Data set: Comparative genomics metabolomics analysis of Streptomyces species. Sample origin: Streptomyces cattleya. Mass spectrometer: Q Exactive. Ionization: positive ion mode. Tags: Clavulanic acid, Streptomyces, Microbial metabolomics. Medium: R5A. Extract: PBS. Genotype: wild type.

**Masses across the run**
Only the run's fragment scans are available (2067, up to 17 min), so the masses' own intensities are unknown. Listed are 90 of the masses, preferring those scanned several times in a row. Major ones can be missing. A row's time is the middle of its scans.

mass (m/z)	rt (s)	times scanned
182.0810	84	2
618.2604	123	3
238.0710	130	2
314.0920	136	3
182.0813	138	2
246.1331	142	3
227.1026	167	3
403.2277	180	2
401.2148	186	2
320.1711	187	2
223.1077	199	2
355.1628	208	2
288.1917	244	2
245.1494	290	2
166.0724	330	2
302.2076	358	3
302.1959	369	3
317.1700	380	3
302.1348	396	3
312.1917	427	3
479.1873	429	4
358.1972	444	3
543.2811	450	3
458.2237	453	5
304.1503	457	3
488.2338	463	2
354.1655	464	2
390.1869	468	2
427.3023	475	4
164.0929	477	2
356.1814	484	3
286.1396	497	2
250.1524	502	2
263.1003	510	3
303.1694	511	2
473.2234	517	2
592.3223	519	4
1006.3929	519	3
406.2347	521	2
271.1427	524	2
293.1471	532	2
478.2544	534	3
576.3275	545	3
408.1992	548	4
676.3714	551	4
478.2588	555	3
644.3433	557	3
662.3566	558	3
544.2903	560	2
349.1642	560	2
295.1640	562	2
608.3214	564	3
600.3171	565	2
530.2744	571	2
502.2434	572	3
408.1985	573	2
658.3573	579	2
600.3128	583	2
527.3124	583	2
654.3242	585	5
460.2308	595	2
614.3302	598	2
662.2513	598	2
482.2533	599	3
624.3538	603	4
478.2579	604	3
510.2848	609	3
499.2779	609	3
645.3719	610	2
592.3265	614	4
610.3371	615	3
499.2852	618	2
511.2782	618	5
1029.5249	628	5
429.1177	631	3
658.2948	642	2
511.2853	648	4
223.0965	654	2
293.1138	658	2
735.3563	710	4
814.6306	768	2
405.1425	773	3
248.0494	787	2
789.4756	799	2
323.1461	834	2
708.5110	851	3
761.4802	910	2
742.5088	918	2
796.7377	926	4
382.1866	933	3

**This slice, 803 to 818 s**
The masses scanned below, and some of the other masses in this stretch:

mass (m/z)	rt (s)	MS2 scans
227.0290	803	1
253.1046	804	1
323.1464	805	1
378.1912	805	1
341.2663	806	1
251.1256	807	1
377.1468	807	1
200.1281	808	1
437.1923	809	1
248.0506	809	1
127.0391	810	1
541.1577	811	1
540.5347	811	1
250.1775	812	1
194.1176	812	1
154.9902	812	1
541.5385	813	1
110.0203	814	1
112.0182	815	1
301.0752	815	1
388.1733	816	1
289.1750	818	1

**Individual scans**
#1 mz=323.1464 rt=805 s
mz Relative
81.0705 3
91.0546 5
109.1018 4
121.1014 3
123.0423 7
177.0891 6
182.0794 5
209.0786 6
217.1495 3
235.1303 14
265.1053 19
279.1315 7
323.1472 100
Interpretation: Likely formula C15H24O6 ([M+Na]+, ion C15H24NaO6+). (p = 0.93).
Annotated peaks: m/z 81.0705 C6H9+ | m/z 91.0546 C7H7+ | m/z 109.1018 C8H13+ | m/z 121.1014 C9H13+ | m/z 123.0423 C5H8NaO2+ | m/z 177.0891 C9H14NaO2+ | m/z 209.0786 C9H14NaO4+ | m/z 235.1303 C12H20NaO3+ | m/z 265.1053 C12H18NaO5+ | m/z 323.1472 C15H24NaO6+ (precursor)

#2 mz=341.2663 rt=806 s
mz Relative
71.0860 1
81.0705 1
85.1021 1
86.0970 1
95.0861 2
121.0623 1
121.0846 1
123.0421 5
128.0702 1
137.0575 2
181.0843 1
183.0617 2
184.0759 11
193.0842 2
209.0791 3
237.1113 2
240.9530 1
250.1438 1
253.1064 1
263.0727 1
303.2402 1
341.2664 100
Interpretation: Small ions: 95.0861 C7H11+, 86.0970 C5H12N+, 81.0705 C6H9+, 71.0860 C5H11+. No formula scored well. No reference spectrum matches.

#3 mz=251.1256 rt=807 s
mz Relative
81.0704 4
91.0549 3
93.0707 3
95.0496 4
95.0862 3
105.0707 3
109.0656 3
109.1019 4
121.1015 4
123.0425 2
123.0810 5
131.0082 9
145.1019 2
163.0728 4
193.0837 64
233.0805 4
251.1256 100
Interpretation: Composition C12H20NaO4+; not identified further. (p = 0.96).
Annotated peaks: m/z 81.0704 C6H9+ | m/z 91.0549 C7H7+ | m/z 93.0707 C7H9+ | m/z 95.0496 C6H7O+ | m/z 95.0862 C7H11+ | m/z 109.0656 C7H9O+ | m/z 109.1019 C8H13+ | m/z 121.1015 C9H13+ | m/z 123.0810 C8H11O+ | m/z 163.0728 C8H12NaO2+ | m/z 193.0837 C9H14NaO3+ | m/z 251.1256 C12H20NaO4+ (precursor)

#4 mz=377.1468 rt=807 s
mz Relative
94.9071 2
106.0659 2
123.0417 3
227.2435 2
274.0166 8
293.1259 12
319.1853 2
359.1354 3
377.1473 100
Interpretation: Ion formula probably C20H22N2NaO4+.

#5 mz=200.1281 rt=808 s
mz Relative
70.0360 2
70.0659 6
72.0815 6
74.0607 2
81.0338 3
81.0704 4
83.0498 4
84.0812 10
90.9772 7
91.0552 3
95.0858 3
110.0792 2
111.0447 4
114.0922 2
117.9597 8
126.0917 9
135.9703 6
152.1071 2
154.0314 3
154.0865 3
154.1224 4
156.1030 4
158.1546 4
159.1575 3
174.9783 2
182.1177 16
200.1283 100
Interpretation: Composition C10H18NO3+; not identified further. (p = 0.97).
Annotated peaks: m/z 70.0659 C4H8N+ | m/z 72.0815 C4H10N+ | m/z 74.0607 C3H8NO+ | m/z 81.0338 C5H5O+ | m/z 81.0704 C6H9+ | m/z 83.0498 C5H7O+ | m/z 84.0812 C5H10N+ | m/z 91.0552 C7H7+ | m/z 95.0858 C7H11+ | m/z 111.0447 C6H7O2+ | m/z 114.0922 C6H12NO+ | m/z 126.0917 C7H12NO+ | m/z 152.1071 C9H14NO+ | m/z 154.0865 C8H12NO2+ | m/z 154.1224 C9H16NO+ | m/z 156.1030 C8H14NO2+ | m/z 182.1177 C10H16NO2+ | m/z 200.1283 C10H18NO3+ (precursor)

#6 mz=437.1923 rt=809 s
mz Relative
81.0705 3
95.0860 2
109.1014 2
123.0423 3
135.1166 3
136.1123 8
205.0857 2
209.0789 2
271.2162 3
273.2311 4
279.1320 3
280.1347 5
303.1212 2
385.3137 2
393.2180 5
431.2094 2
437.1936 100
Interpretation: Small ions: 136.1123 C9H14N+, 135.1166 C10H15+, 109.1014 C8H13+, 95.0860 C7H11+, 81.0705 C6H9+. No formula scored well. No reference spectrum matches.

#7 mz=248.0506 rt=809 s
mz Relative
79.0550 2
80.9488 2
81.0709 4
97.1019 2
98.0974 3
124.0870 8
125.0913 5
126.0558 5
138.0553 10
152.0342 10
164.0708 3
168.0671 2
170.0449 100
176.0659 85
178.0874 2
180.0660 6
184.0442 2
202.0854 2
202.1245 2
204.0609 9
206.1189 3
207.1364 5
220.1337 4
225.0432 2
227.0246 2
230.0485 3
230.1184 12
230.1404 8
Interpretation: No formula scored well. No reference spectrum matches.

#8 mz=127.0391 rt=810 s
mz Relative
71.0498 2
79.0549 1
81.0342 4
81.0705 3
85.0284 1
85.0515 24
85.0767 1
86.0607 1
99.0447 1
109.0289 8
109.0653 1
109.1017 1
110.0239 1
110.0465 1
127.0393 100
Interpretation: Composition C6H7O3+; not identified further.

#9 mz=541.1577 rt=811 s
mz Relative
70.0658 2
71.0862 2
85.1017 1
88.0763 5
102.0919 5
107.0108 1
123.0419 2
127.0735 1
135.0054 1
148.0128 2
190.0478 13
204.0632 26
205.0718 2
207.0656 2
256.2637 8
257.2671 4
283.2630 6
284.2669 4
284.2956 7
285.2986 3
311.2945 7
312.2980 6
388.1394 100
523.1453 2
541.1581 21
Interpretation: Formula candidates: C28H26N2NaO8+, score 0.54. The first would be C28H26N2O8 as [M+Na]+. Under C28H26N2NaO8+: peaks explained: 388.1394 C20H22NO7+, 204.0632 C9H11NNaO3+, 190.0478 C8H9NNaO3+, 102.0919 C5H12NO+, 88.0763 C4H10NO+. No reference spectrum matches.

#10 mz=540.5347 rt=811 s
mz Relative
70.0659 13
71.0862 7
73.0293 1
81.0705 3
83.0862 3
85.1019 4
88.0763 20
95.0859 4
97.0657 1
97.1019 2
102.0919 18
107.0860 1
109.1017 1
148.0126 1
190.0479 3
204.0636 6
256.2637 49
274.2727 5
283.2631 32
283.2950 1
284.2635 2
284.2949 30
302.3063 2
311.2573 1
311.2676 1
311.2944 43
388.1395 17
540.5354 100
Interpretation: Composition C34H70NO3+; not identified further. (p = 0.99).
Annotated peaks: m/z 70.0659 C4H8N+ | m/z 71.0862 C5H11+ | m/z 81.0705 C6H9+ | m/z 83.0862 C6H11+ | m/z 85.1019 C6H13+ | m/z 88.0763 C4H10NO+ | m/z 95.0859 C7H11+ | m/z 97.1019 C7H13+ | m/z 102.0919 C5H12NO+ | m/z 256.2637 C16H34NO+ | m/z 283.2631 C18H35O2+ | m/z 284.2949 C18H38NO+ | m/z 302.3063 C18H40NO2+ | m/z 311.2944 C20H39O2+ | m/z 540.5354 C34H70NO3+ (precursor)

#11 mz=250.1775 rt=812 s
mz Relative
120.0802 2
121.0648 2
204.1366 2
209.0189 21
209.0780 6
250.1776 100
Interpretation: Ion formula probably C13H25NNaO2+. This ion alone may not settle the call.

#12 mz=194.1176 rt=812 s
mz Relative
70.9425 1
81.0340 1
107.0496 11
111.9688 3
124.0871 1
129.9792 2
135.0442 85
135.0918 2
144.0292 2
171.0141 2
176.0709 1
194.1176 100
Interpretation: [M]+ of C11H16NO2; a weak lead is (4-carboxyphenyl)methyl-trimethylazanium, C[N+](C)(C)Cc1ccc(C(=O)O)cc1 or something close to it. (p = 0.52).
Ranked candidates for C11H16NO2 [M]+: (4-carboxyphenyl)methyl-trimethylazanium, C[N+](C)(C)Cc1ccc(C(=O)O)cc1 (49%) | (3-carboxyphenyl)methyl-trimethylazanium, C[N+](C)(C)Cc1cccc(C(=O)O)c1 (6%) | something else (45%)
Annotated peaks: m/z 107.0496 C7H7O+ | m/z 135.0442 C8H7O2+ | m/z 194.1176 C11H16NO2+ (precursor)

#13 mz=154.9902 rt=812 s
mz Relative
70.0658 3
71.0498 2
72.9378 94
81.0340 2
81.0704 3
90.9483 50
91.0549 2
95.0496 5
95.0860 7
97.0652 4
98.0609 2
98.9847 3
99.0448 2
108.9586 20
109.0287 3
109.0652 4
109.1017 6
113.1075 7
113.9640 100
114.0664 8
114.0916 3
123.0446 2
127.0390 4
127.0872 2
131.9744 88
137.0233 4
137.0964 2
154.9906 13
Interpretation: Likely inorganic or metal-containing ion. (p = 0.80)

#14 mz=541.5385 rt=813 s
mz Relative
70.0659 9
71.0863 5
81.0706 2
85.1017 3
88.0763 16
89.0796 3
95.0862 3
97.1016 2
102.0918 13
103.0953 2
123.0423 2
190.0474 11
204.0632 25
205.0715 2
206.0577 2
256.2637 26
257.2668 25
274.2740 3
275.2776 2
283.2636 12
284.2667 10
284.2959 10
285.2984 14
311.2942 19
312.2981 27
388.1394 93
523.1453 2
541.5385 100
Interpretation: Composition C34H70NO3+; not identified further. The selected precursor is its M+1 isotope peak.

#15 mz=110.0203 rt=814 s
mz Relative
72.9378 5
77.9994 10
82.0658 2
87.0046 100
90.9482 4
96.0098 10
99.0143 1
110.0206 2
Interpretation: Likely inorganic or metal-containing ion. This scan alone may not settle the call. (p = 0.90)

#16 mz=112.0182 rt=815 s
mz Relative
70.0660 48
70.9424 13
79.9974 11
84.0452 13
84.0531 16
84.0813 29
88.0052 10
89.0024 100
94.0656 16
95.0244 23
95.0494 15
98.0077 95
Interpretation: No formula scored well. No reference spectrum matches.

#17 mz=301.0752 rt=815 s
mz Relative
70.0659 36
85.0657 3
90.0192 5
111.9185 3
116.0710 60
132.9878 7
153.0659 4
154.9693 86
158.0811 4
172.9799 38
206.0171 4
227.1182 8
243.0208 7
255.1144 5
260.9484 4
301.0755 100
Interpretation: Ion formula probably C14H13N4O2S+. This scan alone may not settle the call.

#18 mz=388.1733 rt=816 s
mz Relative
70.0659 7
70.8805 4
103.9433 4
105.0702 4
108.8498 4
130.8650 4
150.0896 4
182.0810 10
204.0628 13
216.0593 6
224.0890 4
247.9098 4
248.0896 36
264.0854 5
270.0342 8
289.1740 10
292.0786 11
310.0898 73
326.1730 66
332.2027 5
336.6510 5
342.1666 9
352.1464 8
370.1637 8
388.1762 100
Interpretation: Mass differences fit H2O to 370.1637. Small ions: 105.0702 C8H9+. No formula scored well. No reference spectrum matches.

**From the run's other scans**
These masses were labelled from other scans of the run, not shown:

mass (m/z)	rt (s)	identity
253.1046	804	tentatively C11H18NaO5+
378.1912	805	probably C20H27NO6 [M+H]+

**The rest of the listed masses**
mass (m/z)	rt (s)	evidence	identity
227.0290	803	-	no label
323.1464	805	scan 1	probably C15H24O6 [M+Na]+
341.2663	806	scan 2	no label
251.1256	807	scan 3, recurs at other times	C12H20NaO4+ (perhaps background, or a peak's tail)
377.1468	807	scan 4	tentatively C20H22N2NaO4+
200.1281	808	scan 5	C10H18NO3+
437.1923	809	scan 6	no label
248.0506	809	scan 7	no label
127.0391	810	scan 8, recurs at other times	probably C6H7O3+ (perhaps background, or a peak's tail)
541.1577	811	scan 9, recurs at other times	no label (perhaps background, or a peak's tail)
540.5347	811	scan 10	C34H70NO3+
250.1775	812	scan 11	tentatively C13H25NNaO2+
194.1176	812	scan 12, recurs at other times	tentatively (4-carboxyphenyl)methyl-trimethylazanium or an isomer, C11H16NO2 [M]+, usually a lab contaminant (perhaps background, or a peak's tail)
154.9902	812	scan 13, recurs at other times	probably an inorganic or metal-containing ion (perhaps background, or a peak's tail)
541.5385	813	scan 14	perhaps an isotope peak of C34H70NO3+
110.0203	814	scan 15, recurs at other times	probably an inorganic or metal-containing ion (perhaps background, or a peak's tail)
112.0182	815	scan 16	no label
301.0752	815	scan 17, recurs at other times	tentatively C14H13N4O2S+ (perhaps background, or a peak's tail)
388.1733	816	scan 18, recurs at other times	no label (perhaps background, or a peak's tail)
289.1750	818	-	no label